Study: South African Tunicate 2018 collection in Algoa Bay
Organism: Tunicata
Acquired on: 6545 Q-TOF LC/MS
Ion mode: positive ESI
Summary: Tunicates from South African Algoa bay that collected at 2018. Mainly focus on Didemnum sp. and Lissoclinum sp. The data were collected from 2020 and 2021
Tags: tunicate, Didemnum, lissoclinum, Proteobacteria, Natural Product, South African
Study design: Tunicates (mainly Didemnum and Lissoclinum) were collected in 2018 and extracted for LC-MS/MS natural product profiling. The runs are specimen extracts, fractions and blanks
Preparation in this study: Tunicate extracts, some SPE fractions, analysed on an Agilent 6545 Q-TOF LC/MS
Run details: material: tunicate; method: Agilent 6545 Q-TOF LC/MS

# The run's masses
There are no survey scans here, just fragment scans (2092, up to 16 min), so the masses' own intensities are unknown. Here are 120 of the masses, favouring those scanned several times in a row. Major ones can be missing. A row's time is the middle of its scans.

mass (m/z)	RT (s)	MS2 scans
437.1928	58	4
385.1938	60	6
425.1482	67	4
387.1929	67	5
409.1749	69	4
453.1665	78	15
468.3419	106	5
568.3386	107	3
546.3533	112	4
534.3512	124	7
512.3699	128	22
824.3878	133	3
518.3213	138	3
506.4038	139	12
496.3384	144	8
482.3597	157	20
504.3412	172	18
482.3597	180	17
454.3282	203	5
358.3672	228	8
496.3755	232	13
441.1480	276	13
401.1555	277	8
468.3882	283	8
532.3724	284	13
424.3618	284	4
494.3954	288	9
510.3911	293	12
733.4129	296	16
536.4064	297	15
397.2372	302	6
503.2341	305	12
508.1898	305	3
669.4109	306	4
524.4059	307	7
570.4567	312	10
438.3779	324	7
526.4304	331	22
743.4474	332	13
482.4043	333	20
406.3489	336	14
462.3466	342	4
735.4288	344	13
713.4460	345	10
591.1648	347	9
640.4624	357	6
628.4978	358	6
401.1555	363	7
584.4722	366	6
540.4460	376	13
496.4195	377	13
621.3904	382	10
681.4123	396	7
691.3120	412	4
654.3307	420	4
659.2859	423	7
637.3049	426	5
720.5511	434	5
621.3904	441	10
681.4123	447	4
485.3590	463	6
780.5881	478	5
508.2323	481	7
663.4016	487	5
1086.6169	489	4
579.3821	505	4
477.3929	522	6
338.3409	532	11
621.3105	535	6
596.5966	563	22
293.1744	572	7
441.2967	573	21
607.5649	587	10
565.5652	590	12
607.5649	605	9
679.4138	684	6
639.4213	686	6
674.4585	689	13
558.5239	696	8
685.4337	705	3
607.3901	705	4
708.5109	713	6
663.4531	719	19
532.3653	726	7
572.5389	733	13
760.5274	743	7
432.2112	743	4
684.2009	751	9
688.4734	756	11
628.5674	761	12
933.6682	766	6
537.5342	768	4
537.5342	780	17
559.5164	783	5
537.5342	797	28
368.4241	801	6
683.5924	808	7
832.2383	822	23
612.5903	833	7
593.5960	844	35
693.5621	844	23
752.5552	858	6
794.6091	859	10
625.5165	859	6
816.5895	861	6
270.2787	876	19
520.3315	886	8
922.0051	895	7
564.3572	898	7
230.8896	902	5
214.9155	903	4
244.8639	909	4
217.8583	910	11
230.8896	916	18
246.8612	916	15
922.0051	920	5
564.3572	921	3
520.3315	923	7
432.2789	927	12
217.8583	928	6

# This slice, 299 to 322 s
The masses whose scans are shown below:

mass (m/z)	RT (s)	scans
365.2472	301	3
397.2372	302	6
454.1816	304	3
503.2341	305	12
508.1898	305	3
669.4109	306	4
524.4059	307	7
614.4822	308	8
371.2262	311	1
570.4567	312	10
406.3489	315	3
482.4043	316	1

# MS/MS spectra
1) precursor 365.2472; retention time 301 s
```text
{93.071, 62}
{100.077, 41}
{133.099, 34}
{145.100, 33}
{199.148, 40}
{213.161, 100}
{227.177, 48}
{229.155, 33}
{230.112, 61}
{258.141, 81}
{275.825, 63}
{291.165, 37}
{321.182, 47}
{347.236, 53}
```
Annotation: Ion formula probably C25H33O2+. This scan alone may not settle the call. Much of the strong signal is not assigned to this ion.

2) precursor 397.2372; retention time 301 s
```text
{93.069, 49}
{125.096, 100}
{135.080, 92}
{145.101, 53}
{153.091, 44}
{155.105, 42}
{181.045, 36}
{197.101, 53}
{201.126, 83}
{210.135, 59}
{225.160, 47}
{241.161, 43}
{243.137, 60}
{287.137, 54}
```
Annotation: Composition C25H33O4+; not identified further.

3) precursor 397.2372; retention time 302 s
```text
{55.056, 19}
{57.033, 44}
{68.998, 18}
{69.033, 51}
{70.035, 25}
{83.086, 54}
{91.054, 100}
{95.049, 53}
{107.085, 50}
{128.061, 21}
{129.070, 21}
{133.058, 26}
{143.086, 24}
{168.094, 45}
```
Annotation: Composition C25H33O4+; not identified further. Confidence 0.93.
Peaks:
- 168.094 C13H12+•
- 129.070 C10H9+
- 107.085 C8H11+
- 95.049 C6H7O+
- 91.054 C7H7+
- 83.086 C6H11+
- 69.033 C4H5O+
- 57.033 C3H5O+

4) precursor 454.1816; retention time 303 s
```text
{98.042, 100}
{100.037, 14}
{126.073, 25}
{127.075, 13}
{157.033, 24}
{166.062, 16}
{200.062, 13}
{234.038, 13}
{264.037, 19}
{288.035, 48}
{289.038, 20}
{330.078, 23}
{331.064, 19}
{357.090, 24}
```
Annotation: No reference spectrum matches. No confident formula. Fragments with one fitting formula: 127.075 C7H11O2+.

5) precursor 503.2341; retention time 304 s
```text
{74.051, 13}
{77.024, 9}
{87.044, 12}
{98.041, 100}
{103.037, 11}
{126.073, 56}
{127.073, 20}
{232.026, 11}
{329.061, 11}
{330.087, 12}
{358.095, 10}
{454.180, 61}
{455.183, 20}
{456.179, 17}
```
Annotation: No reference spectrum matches. No confident formula. Fragments with one fitting formula: 87.044 C4H7O2+, 77.024 C2H5O3+.

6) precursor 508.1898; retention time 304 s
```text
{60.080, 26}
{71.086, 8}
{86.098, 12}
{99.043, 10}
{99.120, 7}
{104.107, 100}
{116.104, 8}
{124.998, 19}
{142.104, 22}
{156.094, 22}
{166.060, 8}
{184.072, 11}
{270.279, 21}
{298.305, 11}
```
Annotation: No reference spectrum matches. No confident formula. Fragments with one fitting formula: 104.107 C5H14NO+, 71.086 C5H11+, 60.080 C3H10N+.

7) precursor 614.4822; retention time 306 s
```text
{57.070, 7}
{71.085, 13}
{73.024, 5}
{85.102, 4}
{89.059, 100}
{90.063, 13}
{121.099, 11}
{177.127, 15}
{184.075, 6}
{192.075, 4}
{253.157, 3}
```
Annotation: Ion formula probably C31H68NO10+. Confidence 0.53.
Chance of each structure for C31H64O10 [M+NH4]+:
- CCCCCCCCCCCCCOCCOCCOCCOCCOCCOCCOCCOCCOCCO, p=35%
- something else, p=65%
Peaks:
- 184.075 C12H10NO+
- 177.127 C12H17O+
- 89.059 C4H9O2+
- 71.085 C5H11+
- 57.070 C4H9+

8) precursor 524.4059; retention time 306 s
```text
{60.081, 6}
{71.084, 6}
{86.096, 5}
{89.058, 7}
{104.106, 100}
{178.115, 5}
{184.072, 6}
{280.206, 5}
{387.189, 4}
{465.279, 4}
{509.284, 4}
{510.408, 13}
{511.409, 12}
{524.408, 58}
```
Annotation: A weak lead: LPC O-19:0, C27H58NO6P, [M+H]+. This scan alone may not settle the call. Confidence 0.70.
Peaks:
- 524.408 C27H59NO6P+ (precursor)
- 104.106 C5H14NO+
- 86.096 C5H12N+
- 60.081 C3H10N+

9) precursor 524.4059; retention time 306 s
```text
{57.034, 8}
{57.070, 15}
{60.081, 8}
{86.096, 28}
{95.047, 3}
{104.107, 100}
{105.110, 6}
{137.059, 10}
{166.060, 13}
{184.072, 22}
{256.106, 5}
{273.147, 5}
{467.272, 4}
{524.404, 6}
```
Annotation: Ion C27H59NO6P+, likely [M+H]+ of C27H58NO6P; structure open. Confidence 0.87.
Peaks:
- 524.404 C27H59NO6P+ (precursor)
- 137.059 C8H9O2+
- 104.107 C5H14NO+
- 86.096 C5H12N+
- 60.081 C3H10N+
- 57.070 C4H9+
- 57.034 C3H5O+

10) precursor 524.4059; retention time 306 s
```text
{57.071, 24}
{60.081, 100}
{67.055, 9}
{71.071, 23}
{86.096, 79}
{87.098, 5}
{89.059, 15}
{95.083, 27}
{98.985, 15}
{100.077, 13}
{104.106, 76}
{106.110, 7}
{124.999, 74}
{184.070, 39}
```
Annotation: Composition C27H59NO6P+; not identified further. Confidence 1.00.
Peaks:
- 124.999 C2H6O4P+
- 104.106 C5H14NO+
- 98.985 H4O4P+
- 86.096 C5H12N+
- 67.055 C5H7+
- 60.081 C3H10N+
- 57.071 C4H9+

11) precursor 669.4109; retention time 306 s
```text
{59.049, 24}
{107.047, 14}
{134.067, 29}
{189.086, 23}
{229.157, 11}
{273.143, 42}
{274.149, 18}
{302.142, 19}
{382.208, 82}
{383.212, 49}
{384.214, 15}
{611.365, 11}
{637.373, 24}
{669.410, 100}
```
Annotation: Ion formula probably C34H63NaO9P+. This ion alone may not settle the call.

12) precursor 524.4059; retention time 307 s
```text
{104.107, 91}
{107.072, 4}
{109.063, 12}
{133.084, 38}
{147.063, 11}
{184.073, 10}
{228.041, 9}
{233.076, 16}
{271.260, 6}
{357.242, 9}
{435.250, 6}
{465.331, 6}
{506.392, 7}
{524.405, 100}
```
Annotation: Ion formula probably C27H59NO6P+. Confidence 0.64.
Peaks:
- 524.405 C27H59NO6P+ (precursor)
- 184.073 C5H15NO4P+
- 104.107 C5H14NO+

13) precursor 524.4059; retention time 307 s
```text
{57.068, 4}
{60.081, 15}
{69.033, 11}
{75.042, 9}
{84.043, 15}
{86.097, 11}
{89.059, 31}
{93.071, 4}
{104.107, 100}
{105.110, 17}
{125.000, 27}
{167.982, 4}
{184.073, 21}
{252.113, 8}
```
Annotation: Composition C27H59NO6P+; not identified further. Confidence 1.00.
Peaks:
- 184.073 C5H15NO4P+
- 125.000 C2H6O4P+
- 104.107 C5H14NO+
- 86.097 C5H12N+
- 69.033 C4H5O+
- 60.081 C3H10N+

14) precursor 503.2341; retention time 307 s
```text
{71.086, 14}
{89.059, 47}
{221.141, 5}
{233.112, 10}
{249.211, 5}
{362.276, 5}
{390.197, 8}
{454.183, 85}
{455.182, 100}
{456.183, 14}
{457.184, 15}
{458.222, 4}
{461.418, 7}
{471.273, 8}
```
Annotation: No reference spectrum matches. No confident formula. Fragments with one fitting formula: 89.059 C4H9O2+, 71.086 C5H11+.

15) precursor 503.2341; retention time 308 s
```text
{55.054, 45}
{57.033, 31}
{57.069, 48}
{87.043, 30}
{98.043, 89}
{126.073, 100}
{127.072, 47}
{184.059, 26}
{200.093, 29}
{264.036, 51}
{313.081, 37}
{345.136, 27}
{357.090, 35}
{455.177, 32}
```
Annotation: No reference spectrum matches. No confident formula. Fragments with one fitting formula: 57.069 C4H9+, 57.033 C3H5O+, 55.054 C4H7+.

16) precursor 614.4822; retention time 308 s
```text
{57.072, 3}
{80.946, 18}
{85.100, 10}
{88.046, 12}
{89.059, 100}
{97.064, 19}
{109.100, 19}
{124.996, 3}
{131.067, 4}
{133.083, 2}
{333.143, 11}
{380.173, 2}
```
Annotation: Ion formula probably C31H68NO10+. Confidence 0.62.
Chance of each structure for C31H64O10 [M+NH4]+:
- CCCCCCCCCCCCCOCCOCCOCCOCCOCCOCCOCCOCCOCCO, p=26%
- something else, p=74%
Peaks:
- 109.100 C8H13+
- 97.064 C6H9O+
- 89.059 C4H9O2+

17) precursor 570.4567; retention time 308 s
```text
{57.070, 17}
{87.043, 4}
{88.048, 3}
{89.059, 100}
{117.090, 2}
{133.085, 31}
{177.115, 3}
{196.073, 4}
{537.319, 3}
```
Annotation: Ion C29H64NO9+, likely [M+NH4]+ of C29H60O9; structure open. Confidence 0.92. Class: Organooxygen compounds.
Chance of each structure for C29H60O9 [M+NH4]+:
- CCCCCCCCCCCC(C)OCCOCCOCCOCCOCCOCCOCCOCCO, p=26%
- CCCCCCCCCCCCCOCCOCCOCCOCCOCCOCCOCCOCCO, p=14%
- CCCCCCCCCCC(CC)OCCOCCOCCOCCOCCOCCOCCOCCO (in silico), p=4%
- CCCCCCC(CCCCCC)OCCOCCOCCOCCOCCOCCOCCOCCO (in silico), p=3%
- something else, p=53%
Peaks:
- 133.085 C6H13O3+
- 89.059 C4H9O2+
- 57.070 C4H9+

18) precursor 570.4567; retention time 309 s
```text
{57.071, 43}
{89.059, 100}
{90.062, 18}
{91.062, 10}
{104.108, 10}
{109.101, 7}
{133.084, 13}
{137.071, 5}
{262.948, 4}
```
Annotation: Ion formula probably C29H64NO9+. This scan alone may not settle the call. Confidence 0.68.
Peaks:
- 109.101 C8H13+
- 89.059 C4H9O2+
- 57.071 C4H9+

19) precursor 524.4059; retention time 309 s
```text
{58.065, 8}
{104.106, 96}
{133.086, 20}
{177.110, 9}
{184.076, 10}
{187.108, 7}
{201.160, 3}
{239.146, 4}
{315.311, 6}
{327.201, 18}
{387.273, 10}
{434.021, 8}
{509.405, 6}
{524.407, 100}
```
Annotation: Composition C27H59NO6P+; not identified further. This scan alone may not settle the call.

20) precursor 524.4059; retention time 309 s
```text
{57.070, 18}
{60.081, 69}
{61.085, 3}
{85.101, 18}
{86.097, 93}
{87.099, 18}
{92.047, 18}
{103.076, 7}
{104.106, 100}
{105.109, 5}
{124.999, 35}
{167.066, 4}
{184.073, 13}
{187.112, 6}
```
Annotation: Composition C27H59NO6P+; not identified further. Confidence 1.00.
Peaks:
- 187.112 C13H15O+
- 184.073 C5H15NO4P+
- 124.999 C2H6O4P+
- 104.106 C5H14NO+
- 103.076 C5H11O2+
- 86.097 C5H12N+
- 85.101 C6H13+
- 60.081 C3H10N+
- 57.070 C4H9+

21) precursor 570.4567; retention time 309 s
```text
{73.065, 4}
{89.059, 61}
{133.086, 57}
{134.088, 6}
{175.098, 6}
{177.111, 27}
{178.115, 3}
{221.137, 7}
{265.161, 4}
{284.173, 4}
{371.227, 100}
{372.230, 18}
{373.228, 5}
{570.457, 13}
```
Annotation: Ion C29H64NO9+, likely [M+NH4]+ of C29H60O9; structure open. Confidence 0.93.
Chance of each structure for C29H60O9 [M+NH4]+:
- CCCCCCCCCCCC(C)OCCOCCOCCOCCOCCOCCOCCOCCO, p=26%
- CCCCCCCCCCCCCOCCOCCOCCOCCOCCOCCOCCOCCO, p=14%
- CCCCCCCCCCC(CC)OCCOCCOCCOCCOCCOCCOCCOCCO (in silico), p=4%
- CCCCCCC(CCCCCC)OCCOCCOCCOCCOCCOCCOCCOCCO (in silico), p=3%
- something else, p=53%
Peaks:
- 570.457 C29H64NO9+ (precursor)
- 371.227 C16H35O9+
- 221.137 C10H21O5+
- 177.111 C8H17O4+
- 133.086 C6H13O3+
- 89.059 C4H9O2+

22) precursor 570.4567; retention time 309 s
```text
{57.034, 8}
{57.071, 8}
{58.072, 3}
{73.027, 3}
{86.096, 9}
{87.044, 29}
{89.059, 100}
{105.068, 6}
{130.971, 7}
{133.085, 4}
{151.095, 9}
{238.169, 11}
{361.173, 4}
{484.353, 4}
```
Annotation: Ion formula probably C29H64NO9+. Confidence 0.53.
Peaks:
- 133.085 C6H13O3+
- 89.059 C4H9O2+
- 87.044 C4H7O2+
- 57.071 C4H9+
- 57.034 C3H5O+

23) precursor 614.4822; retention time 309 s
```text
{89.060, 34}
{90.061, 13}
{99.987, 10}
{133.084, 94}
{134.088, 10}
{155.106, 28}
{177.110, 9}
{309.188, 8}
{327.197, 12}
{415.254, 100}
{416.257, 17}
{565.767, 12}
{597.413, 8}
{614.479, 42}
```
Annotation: Ion formula probably C31H68NO10+. Confidence 0.59.
Chance of each structure for C31H64O10 [M+NH4]+:
- CCCCCCCCCCCCCOCCOCCOCCOCCOCCOCCOCCOCCOCCO, p=18%
- something else, p=82%
Peaks:
- 614.479 C31H68NO10+ (precursor)
- 415.254 C18H39O10+
- 155.106 C9H15O2+
- 89.060 C4H9O2+

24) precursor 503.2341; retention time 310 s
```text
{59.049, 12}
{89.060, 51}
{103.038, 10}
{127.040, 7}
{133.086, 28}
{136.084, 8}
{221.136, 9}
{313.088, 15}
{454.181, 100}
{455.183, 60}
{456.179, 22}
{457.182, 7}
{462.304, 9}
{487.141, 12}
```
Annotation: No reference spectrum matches. No confident formula. Fragments with one fitting formula: 89.060 C4H9O2+, 59.049 C3H7O+.

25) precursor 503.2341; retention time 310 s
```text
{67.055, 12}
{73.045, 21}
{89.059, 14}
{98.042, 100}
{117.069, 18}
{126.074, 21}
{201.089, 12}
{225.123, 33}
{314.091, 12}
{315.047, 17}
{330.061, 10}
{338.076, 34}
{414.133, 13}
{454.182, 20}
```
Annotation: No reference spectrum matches. No confident formula. Fragments with one fitting formula: 117.069 C9H9+, 67.055 C5H7+.

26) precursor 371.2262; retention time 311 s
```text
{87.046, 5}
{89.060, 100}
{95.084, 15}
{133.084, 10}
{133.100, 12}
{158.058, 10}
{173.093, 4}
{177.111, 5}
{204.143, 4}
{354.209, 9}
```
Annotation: Likely Octaethylene glycol, OCCOCCOCCOCCOCCOCCOCCOCCO (C16H34O9, [M+H]+). Confidence 0.76.
Chance of each structure for C16H34O9 [M+H]+:
- Octaethylene glycol, OCCOCCOCCOCCOCCOCCOCCOCCO, p=76%
- something else, p=24%
Peaks:
- 177.111 C8H17O4+ (*CCOCCOCCOCCO)
- 133.100 C10H13+
- 89.060 C4H9O2+ (*CCOCCO)

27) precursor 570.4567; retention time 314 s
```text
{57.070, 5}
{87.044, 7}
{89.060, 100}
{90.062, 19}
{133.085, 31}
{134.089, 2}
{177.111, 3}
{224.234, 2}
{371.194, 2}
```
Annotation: Ion C29H64NO9+, likely [M+NH4]+ of C29H60O9; structure open. Confidence 0.94. Class: Organooxygen compounds.
Chance of each structure for C29H60O9 [M+NH4]+:
- CCCCCCCCCCCC(C)OCCOCCOCCOCCOCCOCCOCCOCCO, p=26%
- CCCCCCCCCCCCCOCCOCCOCCOCCOCCOCCOCCOCCO, p=14%
- CCCCCCCCCCC(CC)OCCOCCOCCOCCOCCOCCOCCOCCO (in silico), p=4%
- CCCCCCC(CCCCCC)OCCOCCOCCOCCOCCOCCOCCOCCO (in silico), p=3%
- something else, p=53%
Peaks:
- 133.085 C6H13O3+
- 89.060 C4H9O2+
- 87.044 C4H7O2+
- 57.070 C4H9+

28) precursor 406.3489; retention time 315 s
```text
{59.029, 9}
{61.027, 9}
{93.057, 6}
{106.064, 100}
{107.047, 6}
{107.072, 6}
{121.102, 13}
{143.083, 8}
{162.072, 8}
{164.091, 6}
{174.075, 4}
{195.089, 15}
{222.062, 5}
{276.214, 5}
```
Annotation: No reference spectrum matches. Formula candidates: C29H44N+, score 0.27. Fragments with one fitting formula: 121.102 C9H13+, 106.064 C7H8N+, 61.027 C2H5O2+.

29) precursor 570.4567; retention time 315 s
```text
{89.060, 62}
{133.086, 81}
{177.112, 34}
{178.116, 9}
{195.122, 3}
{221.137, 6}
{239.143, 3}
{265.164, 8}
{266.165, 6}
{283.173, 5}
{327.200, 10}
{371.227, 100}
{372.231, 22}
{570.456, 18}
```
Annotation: Ion C29H64NO9+, likely [M+NH4]+ of C29H60O9; structure open. Confidence 0.92.
Chance of each structure for C29H60O9 [M+NH4]+:
- CCCCCCCCCCCC(C)OCCOCCOCCOCCOCCOCCOCCOCCO, p=26%
- CCCCCCCCCCCCCOCCOCCOCCOCCOCCOCCOCCOCCO, p=14%
- CCCCCCCCCCC(CC)OCCOCCOCCOCCOCCOCCOCCOCCO (in silico), p=4%
- CCCCCCC(CCCCCC)OCCOCCOCCOCCOCCOCCOCCOCCO (in silico), p=3%
- something else, p=53%
Peaks:
- 570.456 C29H64NO9+ (precursor)
- 371.227 C16H35O9+
- 327.200 C14H31O8+
- 265.164 C12H25O6+
- 221.137 C10H21O5+
- 177.112 C8H17O4+
- 133.086 C6H13O3+
- 89.060 C4H9O2+

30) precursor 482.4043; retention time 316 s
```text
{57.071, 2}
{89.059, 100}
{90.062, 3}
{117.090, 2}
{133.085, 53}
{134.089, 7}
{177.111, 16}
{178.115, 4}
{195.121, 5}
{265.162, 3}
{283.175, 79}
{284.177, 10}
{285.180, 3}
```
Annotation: Ion C25H56NO7+, likely [M+NH4]+ of C25H52O7; structure open. Confidence 0.87. Class: Organooxygen compounds.
Chance of each structure for C25H52O7 [M+NH4]+:
- CCCCCCCCCCCCCOCCOCCOCCOCCOCCOCCO, p=27%
- CCCCCCCCCCCC(C)OCCOCCOCCOCCOCCOCCO (in silico), p=8%
- something else, p=65%
Peaks:
- 283.175 C12H27O7+

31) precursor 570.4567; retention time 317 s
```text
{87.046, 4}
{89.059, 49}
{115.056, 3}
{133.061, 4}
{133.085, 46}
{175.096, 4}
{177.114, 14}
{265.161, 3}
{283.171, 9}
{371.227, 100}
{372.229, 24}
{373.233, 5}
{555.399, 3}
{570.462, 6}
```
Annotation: Ion C29H64NO9+, likely [M+NH4]+ of C29H60O9; structure open. This scan alone may not settle the call. Confidence 0.70.
Chance of each structure for C29H60O9 [M+NH4]+:
- CCCCCCCCCCCCCOCCOCCOCCOCCOCCOCCOCCOCCO, p=13%
- something else, p=87%
Peaks:
- 570.462 C29H64NO9+ (precursor)
- 371.227 C16H35O9+
- 133.085 C6H13O3+
- 89.059 C4H9O2+

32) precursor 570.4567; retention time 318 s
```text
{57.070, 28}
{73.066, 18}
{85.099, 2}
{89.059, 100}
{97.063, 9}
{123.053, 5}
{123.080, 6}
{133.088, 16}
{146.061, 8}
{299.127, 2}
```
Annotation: [M+NH4]+ of C29H60O9; a weak lead is CCCCCCCCCCCCCOCCOCCOCCOCCOCCOCCOCCOCCO or something close to it. Confidence 0.51. Class: Organooxygen compounds.
Peaks:
- 123.080 C8H11O+
- 89.059 C4H9O2+
- 57.070 C4H9+

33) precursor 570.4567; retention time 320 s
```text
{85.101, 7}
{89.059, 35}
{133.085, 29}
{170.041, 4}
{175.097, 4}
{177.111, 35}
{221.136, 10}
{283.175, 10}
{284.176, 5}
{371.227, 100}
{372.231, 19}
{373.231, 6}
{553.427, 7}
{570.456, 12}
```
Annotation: Ion C29H64NO9+, likely [M+NH4]+ of C29H60O9; structure open. Confidence 0.92.
Chance of each structure for C29H60O9 [M+NH4]+:
- CCCCCCCCCCCC(C)OCCOCCOCCOCCOCCOCCOCCOCCO, p=23%
- CCCCCCCCCCCCCOCCOCCOCCOCCOCCOCCOCCOCCO, p=6%
- CCCCCCC(CCCCCC)OCCOCCOCCOCCOCCOCCOCCOCCO (in silico), p=3%
- something else, p=68%
Peaks:
- 570.456 C29H64NO9+ (precursor)
- 371.227 C16H35O9+
- 283.175 C12H27O7+
- 177.111 C8H17O4+
- 133.085 C6H13O3+
- 89.059 C4H9O2+
- 85.101 C6H13+

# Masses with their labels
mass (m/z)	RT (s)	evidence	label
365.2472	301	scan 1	tentatively C25H33O2+ (the spectrum may be mixed)
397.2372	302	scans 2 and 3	probably C25H33O4+
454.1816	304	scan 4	not assigned
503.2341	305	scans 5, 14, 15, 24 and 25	not assigned
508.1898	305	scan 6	not assigned
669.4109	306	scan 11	tentatively C34H63NaO9P+
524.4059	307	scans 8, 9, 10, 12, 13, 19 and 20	tentatively LPC O-19:0, C27H58NO6P [M+H]+
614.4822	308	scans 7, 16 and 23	tentatively C31H68NO10+
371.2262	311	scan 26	likely Octaethylene glycol, C16H34O9 [M+H]+, usually a lab contaminant
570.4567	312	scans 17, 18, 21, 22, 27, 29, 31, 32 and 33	tentatively CCCCCCCCCCCCCOCCOCCOCCOCCOCCOCCOCCOCCO or an isomer, C29H60O9 [M+NH4]+, usually a lab contaminant
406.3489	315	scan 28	not assigned
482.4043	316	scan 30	probably C25H52O7 [M+NH4]+